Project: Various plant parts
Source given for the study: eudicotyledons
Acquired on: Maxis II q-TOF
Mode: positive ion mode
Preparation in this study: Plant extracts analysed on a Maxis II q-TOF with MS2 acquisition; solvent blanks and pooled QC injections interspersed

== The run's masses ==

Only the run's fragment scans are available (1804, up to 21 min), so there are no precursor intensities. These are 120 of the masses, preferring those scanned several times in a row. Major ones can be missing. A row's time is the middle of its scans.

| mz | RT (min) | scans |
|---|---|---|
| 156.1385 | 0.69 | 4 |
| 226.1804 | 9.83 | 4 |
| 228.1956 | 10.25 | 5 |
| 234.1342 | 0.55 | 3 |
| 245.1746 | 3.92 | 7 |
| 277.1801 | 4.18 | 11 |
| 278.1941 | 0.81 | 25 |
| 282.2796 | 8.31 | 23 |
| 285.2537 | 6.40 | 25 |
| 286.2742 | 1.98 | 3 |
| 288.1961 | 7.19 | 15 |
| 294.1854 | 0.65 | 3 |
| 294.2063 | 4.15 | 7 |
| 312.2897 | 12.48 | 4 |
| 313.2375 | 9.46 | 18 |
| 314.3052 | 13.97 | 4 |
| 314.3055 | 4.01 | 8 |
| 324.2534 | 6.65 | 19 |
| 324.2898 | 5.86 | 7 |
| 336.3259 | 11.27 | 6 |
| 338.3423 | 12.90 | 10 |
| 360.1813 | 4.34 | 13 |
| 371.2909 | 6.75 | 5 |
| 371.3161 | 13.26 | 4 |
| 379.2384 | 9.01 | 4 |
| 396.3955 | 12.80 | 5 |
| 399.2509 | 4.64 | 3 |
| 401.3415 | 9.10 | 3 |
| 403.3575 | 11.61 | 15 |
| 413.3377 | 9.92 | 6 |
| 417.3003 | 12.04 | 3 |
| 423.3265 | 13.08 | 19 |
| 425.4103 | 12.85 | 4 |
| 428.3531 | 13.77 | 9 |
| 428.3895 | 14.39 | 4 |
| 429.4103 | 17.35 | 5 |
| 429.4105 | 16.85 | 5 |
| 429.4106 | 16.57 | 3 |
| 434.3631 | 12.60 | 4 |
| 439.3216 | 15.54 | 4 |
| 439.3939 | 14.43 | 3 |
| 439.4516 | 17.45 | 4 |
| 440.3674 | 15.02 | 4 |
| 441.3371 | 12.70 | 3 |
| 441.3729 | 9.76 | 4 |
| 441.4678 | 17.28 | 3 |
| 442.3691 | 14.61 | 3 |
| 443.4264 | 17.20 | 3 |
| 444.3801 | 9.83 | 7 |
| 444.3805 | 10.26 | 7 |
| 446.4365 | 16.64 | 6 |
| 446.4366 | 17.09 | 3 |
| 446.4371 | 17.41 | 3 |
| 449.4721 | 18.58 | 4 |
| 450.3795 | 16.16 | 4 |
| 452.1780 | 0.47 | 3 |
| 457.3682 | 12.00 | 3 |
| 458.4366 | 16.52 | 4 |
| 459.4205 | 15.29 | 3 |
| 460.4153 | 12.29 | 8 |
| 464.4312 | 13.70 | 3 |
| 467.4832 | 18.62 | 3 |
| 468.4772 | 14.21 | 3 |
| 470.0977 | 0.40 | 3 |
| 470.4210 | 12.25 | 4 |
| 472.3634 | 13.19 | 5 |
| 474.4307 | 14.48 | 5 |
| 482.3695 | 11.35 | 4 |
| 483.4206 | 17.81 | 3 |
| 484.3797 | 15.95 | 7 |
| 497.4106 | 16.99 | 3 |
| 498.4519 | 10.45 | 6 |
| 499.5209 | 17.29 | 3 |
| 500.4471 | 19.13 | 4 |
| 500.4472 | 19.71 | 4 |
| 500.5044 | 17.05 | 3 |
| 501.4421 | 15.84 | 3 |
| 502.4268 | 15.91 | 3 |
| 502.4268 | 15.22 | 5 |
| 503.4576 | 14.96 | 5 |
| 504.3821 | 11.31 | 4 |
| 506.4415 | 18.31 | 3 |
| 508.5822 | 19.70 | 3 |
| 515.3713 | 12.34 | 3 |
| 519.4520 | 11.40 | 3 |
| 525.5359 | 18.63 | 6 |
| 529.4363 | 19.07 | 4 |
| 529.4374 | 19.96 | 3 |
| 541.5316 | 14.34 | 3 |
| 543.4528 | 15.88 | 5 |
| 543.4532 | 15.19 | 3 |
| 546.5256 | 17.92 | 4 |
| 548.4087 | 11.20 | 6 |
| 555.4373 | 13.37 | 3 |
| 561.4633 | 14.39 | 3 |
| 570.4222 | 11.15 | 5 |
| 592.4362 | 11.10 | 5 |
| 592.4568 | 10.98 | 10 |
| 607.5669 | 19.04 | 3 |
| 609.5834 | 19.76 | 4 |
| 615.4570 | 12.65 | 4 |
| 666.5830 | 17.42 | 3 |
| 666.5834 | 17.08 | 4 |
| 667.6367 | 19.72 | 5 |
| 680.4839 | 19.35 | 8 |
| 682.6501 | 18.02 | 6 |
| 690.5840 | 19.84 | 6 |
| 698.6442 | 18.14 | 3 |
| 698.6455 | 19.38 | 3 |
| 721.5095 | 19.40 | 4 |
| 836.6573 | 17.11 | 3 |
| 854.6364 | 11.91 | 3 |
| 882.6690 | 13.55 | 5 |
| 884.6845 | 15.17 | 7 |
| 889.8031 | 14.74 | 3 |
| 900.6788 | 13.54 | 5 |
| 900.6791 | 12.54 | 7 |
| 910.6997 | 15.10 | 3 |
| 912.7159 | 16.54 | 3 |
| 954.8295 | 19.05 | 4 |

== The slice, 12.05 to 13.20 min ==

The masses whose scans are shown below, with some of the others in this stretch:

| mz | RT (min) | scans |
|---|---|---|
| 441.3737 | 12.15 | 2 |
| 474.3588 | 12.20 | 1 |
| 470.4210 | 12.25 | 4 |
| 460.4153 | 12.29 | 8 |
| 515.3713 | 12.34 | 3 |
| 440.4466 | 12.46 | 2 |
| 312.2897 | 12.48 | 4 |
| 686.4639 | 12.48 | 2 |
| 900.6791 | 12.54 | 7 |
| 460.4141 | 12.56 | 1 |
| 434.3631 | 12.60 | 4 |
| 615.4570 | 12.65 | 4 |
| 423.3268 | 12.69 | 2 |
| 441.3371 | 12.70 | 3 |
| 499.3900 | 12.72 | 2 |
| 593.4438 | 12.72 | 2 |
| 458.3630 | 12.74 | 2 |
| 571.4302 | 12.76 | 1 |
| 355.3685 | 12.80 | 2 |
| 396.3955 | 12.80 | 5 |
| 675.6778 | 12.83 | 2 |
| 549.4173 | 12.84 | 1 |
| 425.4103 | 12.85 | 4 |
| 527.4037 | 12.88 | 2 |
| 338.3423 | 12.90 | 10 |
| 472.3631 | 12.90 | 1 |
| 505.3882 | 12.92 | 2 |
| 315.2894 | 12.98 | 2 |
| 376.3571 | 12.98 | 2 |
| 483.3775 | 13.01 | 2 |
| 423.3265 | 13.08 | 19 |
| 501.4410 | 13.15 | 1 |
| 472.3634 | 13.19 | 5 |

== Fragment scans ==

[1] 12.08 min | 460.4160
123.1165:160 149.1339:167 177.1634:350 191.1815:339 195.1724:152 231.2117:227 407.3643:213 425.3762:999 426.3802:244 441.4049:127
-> C30H54NO2+; most likely C30H50O2 as [M+NH4]+. No structure assigned. (p = 0.92). Class: Prenol lipids.
Structure candidates for C30H50O2 [M+NH4]+, most likely first: 0.10 diepoxysqualene, CC(=CCCC=C(C)CCC=C(C)CCC1OC1(C)C)CCC=C(C)CCC1OC1(C)C; 0.04 CC(=CCCC=C(C)CCC1OC1(C)C)CCC=C(C)CCC=C(C)CCC1OC1(C)C; 0.03 Lup-20(29)-ene-2alpha,3beta-diol, C=C(C)C1CCC2(C)CCC3(C)C(CCC4C5(C)CC(O)C(O)C(C)(C)C5CCC43C)C12; 0.83 none of these
Annotated peaks: 177.1634: C13H21+; 231.2117: C17H27+; 407.3643: C30H47+; 425.3762: C30H49O+

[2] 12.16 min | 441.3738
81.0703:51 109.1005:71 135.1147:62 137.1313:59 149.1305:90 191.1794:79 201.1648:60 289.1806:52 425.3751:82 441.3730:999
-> Ion formula C30H49O2+; adduct and structure open.

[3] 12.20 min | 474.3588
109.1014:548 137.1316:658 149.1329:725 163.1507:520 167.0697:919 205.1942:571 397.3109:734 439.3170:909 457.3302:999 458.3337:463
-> Ion formula probably C29H48NO4+. (p = 0.88).
Annotated peaks: 109.1014: C8H13+; 167.0697: C9H11O3+; 205.1942: C15H25+; 397.3109: C27H41O2+; 457.3302: C29H45O4+

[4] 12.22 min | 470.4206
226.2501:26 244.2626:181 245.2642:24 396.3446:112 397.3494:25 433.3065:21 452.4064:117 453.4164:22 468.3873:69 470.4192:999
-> Ion formula C28H56NO4+; adduct and structure open. (p = 0.98).
Annotated peaks: 244.2626: C15H34NO+; 396.3446: C24H46NO3+; 470.4192: C28H56NO4+ (precursor)

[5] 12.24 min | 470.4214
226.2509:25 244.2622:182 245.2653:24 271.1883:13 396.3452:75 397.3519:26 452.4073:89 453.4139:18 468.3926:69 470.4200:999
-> Ion formula C28H56NO4+; adduct and structure open. (p = 0.98).
Annotated peaks: 244.2622: C15H34NO+; 396.3452: C24H46NO3+; 452.4073: C28H54NO3+; 470.4200: C28H56NO4+ (precursor)

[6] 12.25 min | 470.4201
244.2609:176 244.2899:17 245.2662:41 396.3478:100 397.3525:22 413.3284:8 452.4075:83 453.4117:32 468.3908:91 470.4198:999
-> Ion formula C28H56NO4+; adduct and structure open.

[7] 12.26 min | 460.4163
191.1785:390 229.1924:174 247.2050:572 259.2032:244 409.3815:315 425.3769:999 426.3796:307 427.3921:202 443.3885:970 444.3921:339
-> C30H54NO2+; most likely C30H50O2 as [M+NH4]+. No structure assigned. (p = 0.95).
Annotated peaks: 247.2050: C17H27O+; 425.3769: C30H49O+; 443.3885: C30H51O2+

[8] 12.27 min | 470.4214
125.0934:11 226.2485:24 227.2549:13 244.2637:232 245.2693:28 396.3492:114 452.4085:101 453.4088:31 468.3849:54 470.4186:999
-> Ion formula C28H56NO4+; adduct and structure open. (p = 0.98).
Annotated peaks: 244.2637: C15H34NO+; 452.4085: C28H54NO3+; 470.4186: C28H56NO4+ (precursor)

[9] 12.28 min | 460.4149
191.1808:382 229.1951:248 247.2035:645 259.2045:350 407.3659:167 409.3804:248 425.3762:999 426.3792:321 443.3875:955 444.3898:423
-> C30H54NO2+; most likely C30H50O2 as [M+NH4]+. No structure assigned. (p = 0.95).
Annotated peaks: 229.1951: C17H25+; 259.2045: C18H27O+; 407.3659: C30H47+; 425.3762: C30H49O+; 443.3875: C30H51O2+

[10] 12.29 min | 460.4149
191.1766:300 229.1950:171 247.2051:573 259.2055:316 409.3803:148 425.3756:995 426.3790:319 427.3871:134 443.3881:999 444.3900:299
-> C30H54NO2+; most likely C30H50O2 as [M+NH4]+. No structure assigned. (p = 0.95).
Annotated peaks: 229.1950: C17H25+; 247.2051: C17H27O+; 259.2055: C18H27O+; 425.3756: C30H49O+; 443.3881: C30H51O2+

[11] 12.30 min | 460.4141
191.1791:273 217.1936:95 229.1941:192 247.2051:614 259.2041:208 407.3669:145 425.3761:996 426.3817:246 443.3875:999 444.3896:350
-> Ion formula C30H54NO2+; adduct and structure open. (p = 1.00).
Annotated peaks: 217.1936: C16H25+; 229.1941: C17H25+; 247.2051: C17H27O+; 259.2041: C18H27O+; 407.3669: C30H47+; 425.3761: C30H49O+; 443.3875: C30H51O2+

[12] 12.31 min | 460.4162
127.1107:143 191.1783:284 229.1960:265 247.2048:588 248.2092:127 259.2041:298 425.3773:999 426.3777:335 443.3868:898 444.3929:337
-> Ion formula C30H54NO2+; adduct and structure open. (p = 1.00).
Annotated peaks: 127.1107: C8H15O+; 229.1960: C17H25+; 247.2048: C17H27O+; 259.2041: C18H27O+; 425.3773: C30H49O+; 443.3868: C30H51O2+

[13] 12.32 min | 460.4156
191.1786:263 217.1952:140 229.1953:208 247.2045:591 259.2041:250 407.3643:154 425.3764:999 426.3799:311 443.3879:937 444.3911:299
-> Ion formula C30H54NO2+; adduct and structure open. (p = 1.00).
Annotated peaks: 217.1952: C16H25+; 229.1953: C17H25+; 247.2045: C17H27O+; 259.2041: C18H27O+; 407.3643: C30H47+; 425.3764: C30H49O+; 443.3879: C30H51O2+

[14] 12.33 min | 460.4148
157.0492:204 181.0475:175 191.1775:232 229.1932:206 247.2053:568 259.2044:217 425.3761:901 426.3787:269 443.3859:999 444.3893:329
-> C30H54NO2+; most likely C30H50O2 as [M+NH4]+. No structure assigned. This scan alone may not settle the call. (p = 0.87).
Annotated peaks: 247.2053: C17H27O+; 259.2044: C18H27O+; 425.3761: C30H49O+; 443.3859: C30H51O2+

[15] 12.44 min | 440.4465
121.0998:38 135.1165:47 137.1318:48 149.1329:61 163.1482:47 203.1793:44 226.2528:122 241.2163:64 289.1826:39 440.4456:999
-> Ion formula probably C28H58NO2+. (p = 0.81).
Annotated peaks: 203.1793: C15H23+; 226.2528: C15H32N+; 241.2163: C15H29O2+; 440.4456: C28H58NO2+ (precursor)

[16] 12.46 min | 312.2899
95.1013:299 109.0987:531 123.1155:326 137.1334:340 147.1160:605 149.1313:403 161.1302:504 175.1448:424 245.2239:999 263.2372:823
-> Ion formula probably C19H38NO2+.

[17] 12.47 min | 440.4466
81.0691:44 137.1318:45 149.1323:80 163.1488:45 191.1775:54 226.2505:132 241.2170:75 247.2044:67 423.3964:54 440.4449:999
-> Ion formula probably C28H58NO2+.

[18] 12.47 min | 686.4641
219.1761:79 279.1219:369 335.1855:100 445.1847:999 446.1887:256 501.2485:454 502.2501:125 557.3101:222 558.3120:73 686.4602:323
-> C40H64NO8+; most likely C40H60O8 as [M+NH4]+. No structure assigned. (p = 0.74).
Structure candidates for C40H60O8 [M+NH4]+, most likely first: 0.17 CC(C)(C)c1cc(CCC(=O)OCC2(COC(=O)CCc3cc(C(C)(C)C)c(O)c(C(C)(C)C)c3)COCOC2)cc(C(C)(C)C)c1O (in silico); 0.83 none of these
Annotated peaks: 279.1219: C15H19O5+; 335.1855: C19H27O5+; 445.1847: C24H29O8+; 501.2485: C28H37O8+; 557.3101: C32H45O8+; 686.4602: C40H64NO8+ (precursor)

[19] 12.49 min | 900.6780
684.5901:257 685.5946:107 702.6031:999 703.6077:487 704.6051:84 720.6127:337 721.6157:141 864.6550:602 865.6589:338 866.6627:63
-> Tentatively the lipid HexCer 44:3;O6 (C50H93NO12, [M+H]+). (p = 0.74).
Annotated peaks: 702.6031: C44H80NO5+; 720.6127: C44H82NO6+; 864.6550: C50H90NO10+; 865.6589: C50H91NO10+•

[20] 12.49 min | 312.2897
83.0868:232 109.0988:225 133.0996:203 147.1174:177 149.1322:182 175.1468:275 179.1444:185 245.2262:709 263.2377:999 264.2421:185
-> Ion formula C19H38NO2+; adduct and structure open. (p = 0.93).
Annotated peaks: 147.1174: C11H15+; 245.2262: C18H29+; 263.2377: C18H31O+

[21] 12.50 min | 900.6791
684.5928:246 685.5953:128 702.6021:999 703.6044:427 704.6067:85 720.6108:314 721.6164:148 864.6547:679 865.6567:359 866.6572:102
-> Tentatively the lipid HexCer 44:3;O6 (C50H93NO12, [M+H]+). (p = 0.74).
Annotated peaks: 685.5953: C41H81O7+; 702.6021: C44H80NO5+; 720.6108: C44H82NO6+; 864.6547: C50H90NO10+

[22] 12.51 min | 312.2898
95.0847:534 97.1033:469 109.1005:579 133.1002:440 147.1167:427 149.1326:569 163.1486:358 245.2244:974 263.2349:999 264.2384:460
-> Ion formula probably C19H38NO2+.

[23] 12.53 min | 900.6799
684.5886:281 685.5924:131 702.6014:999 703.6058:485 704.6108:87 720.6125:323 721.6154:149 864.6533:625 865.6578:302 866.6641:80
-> Tentatively the lipid HexCer 44:3;O6 (C50H93NO12, [M+H]+). (p = 0.74).
Annotated peaks: 702.6014: C44H80NO5+; 720.6125: C44H82NO6+; 864.6533: C50H90NO10+

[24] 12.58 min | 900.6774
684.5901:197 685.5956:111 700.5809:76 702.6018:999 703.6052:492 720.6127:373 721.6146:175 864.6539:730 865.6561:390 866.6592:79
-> Tentatively the lipid HexCer 44:3;O6 (C50H93NO12, [M+H]+). (p = 0.74).
Annotated peaks: 685.5956: C41H81O7+; 702.6018: C44H80NO5+; 720.6127: C44H82NO6+; 864.6539: C50H90NO10+

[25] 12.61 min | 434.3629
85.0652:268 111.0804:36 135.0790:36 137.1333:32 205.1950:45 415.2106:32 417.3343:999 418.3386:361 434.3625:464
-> Ion formula probably C27H48NO3+. (p = 0.55).
Annotated peaks: 85.0652: C5H9O+; 205.1950: C15H25+; 417.3343: C27H45O3+; 434.3625: C27H48NO3+ (precursor)

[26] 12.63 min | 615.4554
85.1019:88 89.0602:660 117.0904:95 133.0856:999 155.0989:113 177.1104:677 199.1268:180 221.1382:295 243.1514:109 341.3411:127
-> Low-mass fragments fit 89.0602 C4H9O2+, 85.1019 C6H13+. No confident formula. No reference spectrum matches.

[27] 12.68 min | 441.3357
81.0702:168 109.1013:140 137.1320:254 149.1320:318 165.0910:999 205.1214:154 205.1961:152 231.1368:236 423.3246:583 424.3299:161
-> Ion formula C29H45O3+; adduct and structure open. (p = 1.00). Class: Prenol lipids.
Annotated peaks: 81.0702: C6H9+; 109.1013: C8H13+; 165.0910: C10H13O2+; 205.1214: C13H17O2+; 231.1368: C15H19O2+; 423.3246: C29H43O2+

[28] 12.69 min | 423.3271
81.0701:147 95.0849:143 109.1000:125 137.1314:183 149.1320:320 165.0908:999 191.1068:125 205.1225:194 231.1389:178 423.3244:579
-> Ion formula C29H43O2+; adduct and structure open. (p = 1.00). Class: Prenol lipids.
Annotated peaks: 81.0701: C6H9+; 95.0849: C7H11+; 109.1000: C8H13+; 165.0908: C10H13O2+; 191.1068: C12H15O2+; 205.1225: C13H17O2+; 231.1389: C15H19O2+; 423.3244: C29H43O2+ (precursor)

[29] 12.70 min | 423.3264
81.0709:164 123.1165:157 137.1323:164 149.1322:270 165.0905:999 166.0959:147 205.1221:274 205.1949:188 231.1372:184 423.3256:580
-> Ion formula C29H43O2+; adduct and structure open. (p = 1.00). Class: Prenol lipids.
Annotated peaks: 165.0905: C10H13O2+; 205.1221: C13H17O2+; 205.1949: C15H25+; 231.1372: C15H19O2+; 423.3256: C29H43O2+ (precursor)

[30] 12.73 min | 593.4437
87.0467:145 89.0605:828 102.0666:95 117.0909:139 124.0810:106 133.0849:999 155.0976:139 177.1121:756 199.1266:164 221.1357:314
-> Low-mass fragments fit 89.0605 C4H9O2+. No confident formula. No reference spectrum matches.

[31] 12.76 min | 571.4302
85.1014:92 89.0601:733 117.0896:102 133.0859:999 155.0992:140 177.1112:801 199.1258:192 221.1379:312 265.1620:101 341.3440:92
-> Low-mass fragments fit 133.0859 C6H13O3+, 89.0601 C4H9O2+, 85.1014 C6H13+. No confident formula. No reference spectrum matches.

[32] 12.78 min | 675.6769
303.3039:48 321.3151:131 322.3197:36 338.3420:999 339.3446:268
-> Ion formula C44H87N2O2+; adduct and structure open. (p = 0.99). Class: Fatty Acyls.
Annotated peaks: 303.3039: C22H39+; 321.3151: C22H41O+; 338.3420: C22H44NO+

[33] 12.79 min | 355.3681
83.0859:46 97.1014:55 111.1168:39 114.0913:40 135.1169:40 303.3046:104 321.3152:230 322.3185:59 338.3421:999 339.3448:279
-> Ion formula probably C22H47N2O+. (p = 0.81).
Annotated peaks: 83.0859: C6H11+; 97.1014: C7H13+; 114.0913: C6H12NO+; 338.3421: C22H44NO+

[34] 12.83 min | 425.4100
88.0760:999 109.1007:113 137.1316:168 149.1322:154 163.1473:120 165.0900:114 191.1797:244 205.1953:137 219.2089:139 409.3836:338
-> Low-mass fragments fit 109.1007 C8H13+, 88.0760 C4H10NO+. No confident formula. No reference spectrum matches.

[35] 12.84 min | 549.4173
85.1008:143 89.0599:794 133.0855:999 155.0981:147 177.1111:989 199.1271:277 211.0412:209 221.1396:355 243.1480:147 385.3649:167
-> Low-mass fragments fit 89.0599 C4H9O2+, 85.1008 C6H13+. No confident formula. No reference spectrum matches.

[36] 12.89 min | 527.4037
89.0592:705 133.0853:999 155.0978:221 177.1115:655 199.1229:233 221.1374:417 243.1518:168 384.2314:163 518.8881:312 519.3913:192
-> Low-mass fragments fit 89.0592 C4H9O2+. No confident formula. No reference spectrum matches.

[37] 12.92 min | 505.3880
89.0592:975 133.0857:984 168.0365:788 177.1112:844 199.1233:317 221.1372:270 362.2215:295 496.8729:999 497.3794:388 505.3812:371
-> Ion formula probably C31H53O5+. Some main peaks are unassigned, so the spectrum may be mixed.

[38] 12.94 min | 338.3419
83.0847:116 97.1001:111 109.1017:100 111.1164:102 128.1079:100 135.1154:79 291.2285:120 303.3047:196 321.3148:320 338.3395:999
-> C22H44NO+; most likely C22H43NO as [M+H]+. No structure assigned. (p = 0.97). Class: Fatty Acyls.
Annotated peaks: 83.0847: C6H11+; 97.1001: C7H13+; 109.1017: C8H13+; 111.1164: C8H15+; 303.3047: C22H39+; 321.3148: C22H41O+; 338.3395: C22H44NO+ (precursor)

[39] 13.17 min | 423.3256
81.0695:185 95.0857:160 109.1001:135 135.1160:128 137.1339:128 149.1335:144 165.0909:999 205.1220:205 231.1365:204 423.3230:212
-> Ion formula probably C29H43O2+. (p = 0.90). Class: Prenol lipids.
Structure candidates, most likely first: 0.25 Vatiquinone, CC(C)=CCCC(C)=CCCC(C)=CCCC(C)(O)CCC1=C(C)C(=O)C(C)=C(C)C1=O as [M+H-H2O]+; 0.17 CC(C)=CCCC(C)=CC=CC(C)=CCCC1(C)CCc2c(C)c(O)c(C)c(C)c2O1 as [M+H]+; 0.58 none of these
Annotated peaks: 81.0695: C6H9+; 95.0857: C7H11+; 109.1001: C8H13+; 165.0909: C10H13O2+; 205.1220: C13H17O2+; 231.1365: C15H19O2+; 423.3230: C29H43O2+ (precursor)

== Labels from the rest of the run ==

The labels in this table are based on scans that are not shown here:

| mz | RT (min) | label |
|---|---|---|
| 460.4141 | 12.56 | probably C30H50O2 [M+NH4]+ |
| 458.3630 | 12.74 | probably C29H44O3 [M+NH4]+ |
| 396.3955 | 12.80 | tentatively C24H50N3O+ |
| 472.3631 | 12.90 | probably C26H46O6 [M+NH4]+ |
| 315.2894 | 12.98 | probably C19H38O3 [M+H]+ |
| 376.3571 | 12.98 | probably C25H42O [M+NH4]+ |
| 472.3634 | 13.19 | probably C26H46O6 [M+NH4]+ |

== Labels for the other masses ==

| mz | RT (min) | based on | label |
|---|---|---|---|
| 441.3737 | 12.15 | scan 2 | probably C30H49O2+ |
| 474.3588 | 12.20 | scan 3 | tentatively C29H48NO4+ |
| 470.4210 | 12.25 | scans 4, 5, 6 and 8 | C28H56NO4+ |
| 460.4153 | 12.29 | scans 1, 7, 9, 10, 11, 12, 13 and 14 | probably C30H50O2 [M+NH4]+ |
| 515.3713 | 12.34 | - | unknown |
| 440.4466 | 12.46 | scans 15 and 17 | tentatively C28H58NO2+ |
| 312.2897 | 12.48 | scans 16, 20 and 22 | tentatively C19H38NO2+ |
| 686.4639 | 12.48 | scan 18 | probably C40H60O8 [M+NH4]+ |
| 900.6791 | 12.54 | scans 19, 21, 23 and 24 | tentatively HexCer 44:3;O6, C50H93NO12 [M+H]+ |
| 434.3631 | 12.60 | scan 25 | tentatively C27H48NO3+ |
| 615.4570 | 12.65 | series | likely an ethoxylated polymer, in a series 44.026 Da apart in neutral mass |
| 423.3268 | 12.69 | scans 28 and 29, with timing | probably [M+H-H2O]+ of the molecule that gives 458.3630 (C29H44O3) |
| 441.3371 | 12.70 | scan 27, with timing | probably [M+H]+ of the molecule that gives 458.3630 (C29H44O3) |
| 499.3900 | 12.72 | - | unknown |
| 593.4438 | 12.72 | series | likely an ethoxylated polymer, in a series 44.026 Da apart in neutral mass |
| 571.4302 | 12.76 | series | likely an ethoxylated polymer, in a series 44.026 Da apart in neutral mass |
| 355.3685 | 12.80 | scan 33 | tentatively C22H47N2O+ |
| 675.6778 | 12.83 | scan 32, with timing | probably [2M+H]+ of the molecule that gives 338.3423 (C22H43NO) |
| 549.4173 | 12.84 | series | likely an ethoxylated polymer, in a series 44.026 Da apart in neutral mass |
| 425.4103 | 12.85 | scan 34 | unknown |
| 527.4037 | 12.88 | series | likely an ethoxylated polymer, in a series 44.026 Da apart in neutral mass |
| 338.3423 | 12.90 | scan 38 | probably C22H43NO [M+H]+ |
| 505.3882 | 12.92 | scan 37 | tentatively C31H53O5+ (the spectrum may be mixed) |
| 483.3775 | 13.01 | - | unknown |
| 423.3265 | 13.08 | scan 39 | tentatively C29H43O2+ |
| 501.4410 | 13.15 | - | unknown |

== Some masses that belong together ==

- At 12.74 min, 3 masses probably come from one molecule, C29H44O3: 458.3630 [M+NH4]+, 441.3371 [M+H]+ and 423.3268 [M+H-H2O]+.
- At 12.90 min, 2 masses probably come from one molecule, C22H43NO: 338.3423 [M+H]+ and 675.6778 [2M+H]+.